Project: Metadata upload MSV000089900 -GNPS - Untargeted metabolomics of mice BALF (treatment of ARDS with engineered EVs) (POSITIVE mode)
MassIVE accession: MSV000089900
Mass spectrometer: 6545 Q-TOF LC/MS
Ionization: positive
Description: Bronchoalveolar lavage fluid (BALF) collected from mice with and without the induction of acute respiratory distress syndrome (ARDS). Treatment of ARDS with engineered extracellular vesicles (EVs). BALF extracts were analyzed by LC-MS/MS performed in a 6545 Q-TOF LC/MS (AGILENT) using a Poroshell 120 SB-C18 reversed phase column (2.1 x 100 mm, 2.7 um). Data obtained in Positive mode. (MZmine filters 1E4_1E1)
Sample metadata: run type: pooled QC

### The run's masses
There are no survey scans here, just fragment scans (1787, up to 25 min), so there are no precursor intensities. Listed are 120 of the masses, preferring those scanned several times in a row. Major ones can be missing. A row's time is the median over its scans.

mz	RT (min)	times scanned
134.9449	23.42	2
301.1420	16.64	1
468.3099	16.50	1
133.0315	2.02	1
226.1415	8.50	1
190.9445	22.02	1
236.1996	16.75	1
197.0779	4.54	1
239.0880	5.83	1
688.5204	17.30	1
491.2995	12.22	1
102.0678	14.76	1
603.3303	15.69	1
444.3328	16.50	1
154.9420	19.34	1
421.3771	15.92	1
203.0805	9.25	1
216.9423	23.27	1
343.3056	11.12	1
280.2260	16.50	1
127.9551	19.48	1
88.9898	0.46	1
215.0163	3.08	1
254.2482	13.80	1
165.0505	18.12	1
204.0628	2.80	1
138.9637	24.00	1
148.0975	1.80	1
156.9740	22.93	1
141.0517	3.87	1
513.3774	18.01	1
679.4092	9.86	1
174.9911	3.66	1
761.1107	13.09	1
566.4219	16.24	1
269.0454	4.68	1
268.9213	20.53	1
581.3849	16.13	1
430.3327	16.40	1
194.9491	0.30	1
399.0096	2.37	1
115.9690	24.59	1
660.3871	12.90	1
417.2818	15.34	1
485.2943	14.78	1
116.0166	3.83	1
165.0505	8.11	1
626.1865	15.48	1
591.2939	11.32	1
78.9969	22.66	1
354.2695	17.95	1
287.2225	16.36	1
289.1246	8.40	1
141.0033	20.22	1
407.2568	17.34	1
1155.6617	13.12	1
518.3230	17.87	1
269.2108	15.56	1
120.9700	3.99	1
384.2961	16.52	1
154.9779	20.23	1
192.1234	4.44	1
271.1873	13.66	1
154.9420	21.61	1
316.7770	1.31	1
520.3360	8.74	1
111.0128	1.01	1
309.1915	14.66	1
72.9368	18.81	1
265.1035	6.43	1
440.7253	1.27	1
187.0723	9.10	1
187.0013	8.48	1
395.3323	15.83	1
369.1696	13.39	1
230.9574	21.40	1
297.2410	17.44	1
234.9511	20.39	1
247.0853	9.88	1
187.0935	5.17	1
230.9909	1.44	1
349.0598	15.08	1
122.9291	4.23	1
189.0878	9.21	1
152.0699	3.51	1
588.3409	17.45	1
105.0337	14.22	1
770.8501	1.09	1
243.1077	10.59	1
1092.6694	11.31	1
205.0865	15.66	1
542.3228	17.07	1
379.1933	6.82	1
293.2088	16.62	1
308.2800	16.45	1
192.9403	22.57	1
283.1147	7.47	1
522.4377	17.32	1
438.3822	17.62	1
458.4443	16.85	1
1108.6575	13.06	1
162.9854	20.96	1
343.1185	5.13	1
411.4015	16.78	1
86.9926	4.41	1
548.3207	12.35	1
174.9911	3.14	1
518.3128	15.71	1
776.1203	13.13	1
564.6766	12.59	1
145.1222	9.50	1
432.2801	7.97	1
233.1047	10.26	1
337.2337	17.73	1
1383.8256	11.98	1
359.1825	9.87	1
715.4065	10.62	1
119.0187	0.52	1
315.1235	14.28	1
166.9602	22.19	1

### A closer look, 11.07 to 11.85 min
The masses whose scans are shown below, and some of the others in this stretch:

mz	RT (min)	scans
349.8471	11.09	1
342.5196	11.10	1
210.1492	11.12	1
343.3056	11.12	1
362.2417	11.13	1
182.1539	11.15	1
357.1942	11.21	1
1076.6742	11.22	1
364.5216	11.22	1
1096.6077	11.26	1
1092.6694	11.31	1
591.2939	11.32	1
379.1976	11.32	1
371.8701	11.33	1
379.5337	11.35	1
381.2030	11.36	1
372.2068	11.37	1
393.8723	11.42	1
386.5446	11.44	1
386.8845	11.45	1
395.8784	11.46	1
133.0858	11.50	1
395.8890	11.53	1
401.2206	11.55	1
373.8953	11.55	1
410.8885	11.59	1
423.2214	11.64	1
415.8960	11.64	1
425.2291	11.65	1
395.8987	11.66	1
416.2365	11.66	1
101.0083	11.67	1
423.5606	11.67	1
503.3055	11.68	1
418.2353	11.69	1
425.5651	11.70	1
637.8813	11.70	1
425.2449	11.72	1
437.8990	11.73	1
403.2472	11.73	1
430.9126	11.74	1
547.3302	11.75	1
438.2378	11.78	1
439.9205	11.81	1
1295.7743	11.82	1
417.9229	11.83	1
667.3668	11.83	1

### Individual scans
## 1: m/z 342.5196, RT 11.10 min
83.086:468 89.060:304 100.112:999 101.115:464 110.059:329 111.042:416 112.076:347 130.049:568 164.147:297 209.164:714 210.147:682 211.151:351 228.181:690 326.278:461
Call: No annotation.

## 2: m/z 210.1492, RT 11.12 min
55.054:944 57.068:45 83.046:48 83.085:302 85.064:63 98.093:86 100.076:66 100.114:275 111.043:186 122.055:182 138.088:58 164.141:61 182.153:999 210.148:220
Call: Composition C12H20NO2+; not identified further. (p = 0.98).
Assigned peaks:
  m/z 55.054 C4H7+ (loss of C8H13NO2)
  m/z 83.085 C6H11+ (loss of C6H9NO2)
  m/z 85.064 C5H9O+ (loss of C7H11NO)
  m/z 100.076 C5H10NO+ (loss of C7H10O)
  m/z 111.043 C6H7O2+ (loss of C6H13N)
  m/z 182.153 C11H20NO+ (loss of CO)
  m/z 210.148 precursor

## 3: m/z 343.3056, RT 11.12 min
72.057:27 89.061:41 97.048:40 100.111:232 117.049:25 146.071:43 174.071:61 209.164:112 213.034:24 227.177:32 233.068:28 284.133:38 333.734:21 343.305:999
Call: Composition C18H39N4O2+; not identified further. A better scan would help confirm this.

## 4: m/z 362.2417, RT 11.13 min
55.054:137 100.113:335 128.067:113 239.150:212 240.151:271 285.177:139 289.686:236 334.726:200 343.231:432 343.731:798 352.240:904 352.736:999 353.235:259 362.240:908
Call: Not annotated.

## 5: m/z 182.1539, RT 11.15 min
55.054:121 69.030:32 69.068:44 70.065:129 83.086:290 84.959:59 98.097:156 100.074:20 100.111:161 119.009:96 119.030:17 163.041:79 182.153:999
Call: Ion C11H20NO+, likely [M+H]+ of C11H19NO; structure open. (p = 0.98).
Assigned peaks:
  m/z 55.054 C4H7+ (loss of C7H13NO)
  m/z 70.065 C4H8N+ (loss of C7H12O)
  m/z 83.086 C6H11+ (loss of C5H9NO)
  m/z 98.097 C6H12N+ (loss of C5H8O)
  m/z 100.074 C5H10NO+ (loss of C6H10)
  m/z 100.111 C6H14N+ (loss of C5H6O)
  m/z 182.153 precursor

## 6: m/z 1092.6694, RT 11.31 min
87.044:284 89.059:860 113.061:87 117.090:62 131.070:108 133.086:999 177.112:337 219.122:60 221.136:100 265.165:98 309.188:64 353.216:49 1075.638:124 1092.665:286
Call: [M+NH4]+ of C48H98O25; best candidate, uncertain: OCCOCCOCCOCCOCCOCCOCCOCCOCCOCCOCCOCCOCCOCCOCCOCCOCCOCCOCCOCCOCCOCCOCCOCCO. (p = 0.68).
Ranked candidates for C48H98O25 [M+NH4]+:
  OCCOCCOCCOCCOCCOCCOCCOCCOCCOCCOCCOCCOCCOCCOCCOCCOCCOCCOCCOCCOCCOCCOCCOCCO 68%
  none of these 32%
Assigned peaks:
  m/z 87.044 C4H7O2+
  m/z 89.059 C4H9O2+
  m/z 117.090 C6H13O2+
  m/z 131.070 C6H11O3+
  m/z 133.086 C6H13O3+
  m/z 177.112 C8H17O4+
  m/z 219.122 C10H19O5+
  m/z 221.136 C10H21O5+
  m/z 265.165 C12H25O6+
  m/z 309.188 C14H29O7+
  m/z 353.216 C16H33O8+
  m/z 1075.638 C48H99O25+ (loss of NH3)
  m/z 1092.665 precursor

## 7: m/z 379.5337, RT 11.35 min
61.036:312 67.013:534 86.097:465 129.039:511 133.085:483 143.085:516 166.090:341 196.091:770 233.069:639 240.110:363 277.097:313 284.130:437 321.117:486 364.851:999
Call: No confident match or formula.

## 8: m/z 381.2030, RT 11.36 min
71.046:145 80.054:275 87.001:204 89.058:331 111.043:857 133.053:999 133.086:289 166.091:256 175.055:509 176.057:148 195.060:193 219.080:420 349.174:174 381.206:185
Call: Neutral losses: CH4O to 349.174.

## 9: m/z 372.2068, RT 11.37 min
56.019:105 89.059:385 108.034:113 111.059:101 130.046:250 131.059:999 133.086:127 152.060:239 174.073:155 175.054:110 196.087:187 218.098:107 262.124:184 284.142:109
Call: Not annotated.

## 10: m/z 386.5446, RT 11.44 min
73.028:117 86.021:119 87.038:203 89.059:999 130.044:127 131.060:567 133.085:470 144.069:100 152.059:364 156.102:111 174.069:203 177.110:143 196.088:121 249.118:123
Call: No annotation.

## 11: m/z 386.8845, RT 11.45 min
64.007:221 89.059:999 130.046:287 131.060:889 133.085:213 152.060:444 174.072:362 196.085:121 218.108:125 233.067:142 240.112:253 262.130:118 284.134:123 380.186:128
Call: Unknown.

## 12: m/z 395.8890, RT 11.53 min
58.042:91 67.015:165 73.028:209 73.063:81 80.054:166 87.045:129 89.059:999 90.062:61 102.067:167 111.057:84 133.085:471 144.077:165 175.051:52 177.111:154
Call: Unknown.

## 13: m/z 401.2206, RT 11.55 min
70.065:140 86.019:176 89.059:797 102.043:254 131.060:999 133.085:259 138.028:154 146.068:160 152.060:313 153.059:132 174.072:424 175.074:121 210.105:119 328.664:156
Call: No confident match or formula.

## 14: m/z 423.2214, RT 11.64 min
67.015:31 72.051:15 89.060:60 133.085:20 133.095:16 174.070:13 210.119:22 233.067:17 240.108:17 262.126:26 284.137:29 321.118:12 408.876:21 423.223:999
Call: Unassigned.

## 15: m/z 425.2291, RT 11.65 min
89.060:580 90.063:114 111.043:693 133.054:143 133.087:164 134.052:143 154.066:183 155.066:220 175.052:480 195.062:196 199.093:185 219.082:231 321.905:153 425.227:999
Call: No confident match or formula.

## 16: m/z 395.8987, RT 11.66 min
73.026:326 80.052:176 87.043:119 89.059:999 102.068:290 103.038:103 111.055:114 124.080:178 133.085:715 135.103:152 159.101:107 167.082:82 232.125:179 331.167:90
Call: Unknown.

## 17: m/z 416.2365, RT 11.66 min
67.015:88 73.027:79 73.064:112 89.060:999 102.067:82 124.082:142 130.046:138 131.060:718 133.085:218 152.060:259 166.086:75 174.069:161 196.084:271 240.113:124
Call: Not annotated.

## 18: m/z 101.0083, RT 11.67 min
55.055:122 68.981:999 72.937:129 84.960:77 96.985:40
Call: Likely inorganic or metal-containing ion. (p = 0.80)

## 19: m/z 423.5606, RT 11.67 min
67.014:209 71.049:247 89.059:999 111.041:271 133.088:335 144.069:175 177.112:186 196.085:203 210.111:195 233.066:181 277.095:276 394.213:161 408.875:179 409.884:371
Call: Unassigned.

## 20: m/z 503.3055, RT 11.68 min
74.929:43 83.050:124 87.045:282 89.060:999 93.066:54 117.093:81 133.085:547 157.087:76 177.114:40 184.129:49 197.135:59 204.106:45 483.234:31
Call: Likely undecaethylene glycol, OCCOCCOCCOCCOCCOCCOCCOCCOCCOCCOCCO (C22H46O12, [M+H]+). A better scan would help confirm this. (p = 0.90).
Ranked candidates for C22H46O12 [M+H]+:
  undecaethylene glycol, OCCOCCOCCOCCOCCOCCOCCOCCOCCOCCOCCO 90%
  none of these 10%
Assigned peaks:
  m/z 87.045 C4H7O2+
  m/z 89.060 C4H9O2+ (*CCOCCO)
  m/z 133.085 C6H13O3+ (*CCOCCOCCO)

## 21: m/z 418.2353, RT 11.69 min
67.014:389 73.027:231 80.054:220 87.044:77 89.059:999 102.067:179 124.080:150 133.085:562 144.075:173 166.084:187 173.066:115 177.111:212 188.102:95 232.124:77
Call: No confident match or formula.

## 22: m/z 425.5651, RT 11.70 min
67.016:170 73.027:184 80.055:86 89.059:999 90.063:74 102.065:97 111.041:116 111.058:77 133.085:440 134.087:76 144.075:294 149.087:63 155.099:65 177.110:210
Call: Not annotated.

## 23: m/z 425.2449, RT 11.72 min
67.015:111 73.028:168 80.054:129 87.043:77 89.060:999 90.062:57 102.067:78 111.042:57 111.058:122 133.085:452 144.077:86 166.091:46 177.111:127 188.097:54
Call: No confident match or formula.

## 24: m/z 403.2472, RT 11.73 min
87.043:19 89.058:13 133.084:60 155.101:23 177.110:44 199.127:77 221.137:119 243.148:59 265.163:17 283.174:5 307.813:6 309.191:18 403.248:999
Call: Ion formula probably C24H35O5+. The call may need more than this one scan.

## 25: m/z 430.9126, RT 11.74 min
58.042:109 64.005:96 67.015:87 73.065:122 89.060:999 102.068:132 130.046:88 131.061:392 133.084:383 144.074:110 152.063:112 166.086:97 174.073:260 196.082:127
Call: Unassigned.

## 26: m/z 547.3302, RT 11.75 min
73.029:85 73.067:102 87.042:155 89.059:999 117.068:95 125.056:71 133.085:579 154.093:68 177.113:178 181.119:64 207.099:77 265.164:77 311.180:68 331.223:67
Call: Likely dodecaethylene glycol, OCCOCCOCCOCCOCCOCCOCCOCCOCCOCCOCCOCCO (C24H50O13, [M+H]+). A better scan would help confirm this. (p = 0.75).
Ranked candidates for C24H50O13 [M+H]+:
  dodecaethylene glycol, OCCOCCOCCOCCOCCOCCOCCOCCOCCOCCOCCOCCO 75%
  OCCOCCOCCOCCOCCOCCCCOCCOCCOCCOCCOCCOO 6%
  none of these 19%
Assigned peaks:
  m/z 73.029 C3H5O2+
  m/z 89.059 C4H9O2+ (*CCOCCO)
  m/z 133.085 C6H13O3+ (*CCOCCOCCO)
  m/z 177.113 C8H17O4+ (*CCOCCOCCOCCO)
  m/z 265.164 C12H25O6+ (*CCOCCOCCOCCOCCOCCO)

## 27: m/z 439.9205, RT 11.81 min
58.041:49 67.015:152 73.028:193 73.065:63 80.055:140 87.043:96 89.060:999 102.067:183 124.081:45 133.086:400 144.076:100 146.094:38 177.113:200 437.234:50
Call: Unknown.

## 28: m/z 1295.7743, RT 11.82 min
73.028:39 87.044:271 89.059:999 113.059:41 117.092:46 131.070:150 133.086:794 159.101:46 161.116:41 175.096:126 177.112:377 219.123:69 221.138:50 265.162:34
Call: Ion formula probably C58H119O30+. (p = 0.80).
Assigned peaks:
  m/z 87.044 C4H7O2+
  m/z 89.059 C4H9O2+
  m/z 113.059 C6H9O2+
  m/z 117.092 C6H13O2+
  m/z 131.070 C6H11O3+
  m/z 133.086 C6H13O3+
  m/z 159.101 C8H15O3+
  m/z 161.116 C8H17O3+
  m/z 175.096 C8H15O4+
  m/z 177.112 C8H17O4+
  m/z 219.123 C10H19O5+
  m/z 221.138 C10H21O5+

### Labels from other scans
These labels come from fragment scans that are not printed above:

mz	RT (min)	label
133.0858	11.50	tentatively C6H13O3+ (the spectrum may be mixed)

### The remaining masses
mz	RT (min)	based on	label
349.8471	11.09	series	likely a PEG-type polymer or detergent, one of a series 44.026 Da apart in neutral mass
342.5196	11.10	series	likely a PEG-type polymer or detergent, one of a series 44.026 Da apart in neutral mass
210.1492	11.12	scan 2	C12H20NO2+
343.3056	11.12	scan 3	probably C18H39N4O2+
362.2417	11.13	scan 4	no label
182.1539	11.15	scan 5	probably C11H19NO [M+H]+
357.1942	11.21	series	likely a PEG-type polymer or detergent, one of a series 44.026 Da apart in neutral mass
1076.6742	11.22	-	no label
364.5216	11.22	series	likely a PEG-type polymer or detergent, one of a series 44.026 Da apart in neutral mass
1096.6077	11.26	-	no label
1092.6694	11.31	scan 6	tentatively OCCOCCOCCOCCOCCOCCOCCOCCOCCOCCOCCOCCOCCOCCOCCOCCOCCOCCOCCOCCOCCOCCOCCOCCO, C48H98O25 [M+NH4]+, usually a lab contaminant
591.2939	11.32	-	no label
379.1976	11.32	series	likely a PEG-type polymer or detergent, one of a series 44.026 Da apart in neutral mass
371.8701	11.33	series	likely a PEG-type polymer or detergent, one of a series 44.026 Da apart in neutral mass
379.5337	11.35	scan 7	no label
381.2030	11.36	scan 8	no label
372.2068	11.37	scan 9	no label
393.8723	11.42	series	likely a PEG-type polymer or detergent, one of a series 44.026 Da apart in neutral mass
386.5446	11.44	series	likely a PEG-type polymer or detergent, one of a series 44.026 Da apart in neutral mass
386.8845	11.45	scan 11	no label
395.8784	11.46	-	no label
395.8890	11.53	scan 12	no label
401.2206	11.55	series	likely a PEG-type polymer or detergent, one of a series 44.026 Da apart in neutral mass
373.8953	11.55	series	likely a PEG-type polymer or detergent, one of a series 44.026 Da apart in neutral mass
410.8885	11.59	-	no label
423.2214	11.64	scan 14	no label
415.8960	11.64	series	likely a PEG-type polymer or detergent, one of a series 44.026 Da apart in neutral mass
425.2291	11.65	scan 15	no label
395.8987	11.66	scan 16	no label
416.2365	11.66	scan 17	no label
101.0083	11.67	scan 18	probably an inorganic or metal-containing ion
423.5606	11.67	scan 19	no label
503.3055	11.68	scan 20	likely undecaethylene glycol, C22H46O12 [M+H]+, usually a lab contaminant
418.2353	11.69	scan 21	no label
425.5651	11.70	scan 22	no label
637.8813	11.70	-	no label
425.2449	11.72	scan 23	no label
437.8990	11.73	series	likely a PEG-type polymer or detergent, one of a series 44.026 Da apart in neutral mass
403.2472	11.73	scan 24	tentatively C24H35O5+, in a PEG-type series, so probably a contaminant
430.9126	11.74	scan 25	no label
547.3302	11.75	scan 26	likely dodecaethylene glycol, C24H50O13 [M+H]+, usually a lab contaminant
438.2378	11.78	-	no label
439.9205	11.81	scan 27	no label
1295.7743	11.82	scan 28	tentatively C58H119O30+
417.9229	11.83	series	likely a PEG-type polymer or detergent, one of a series 44.026 Da apart in neutral mass
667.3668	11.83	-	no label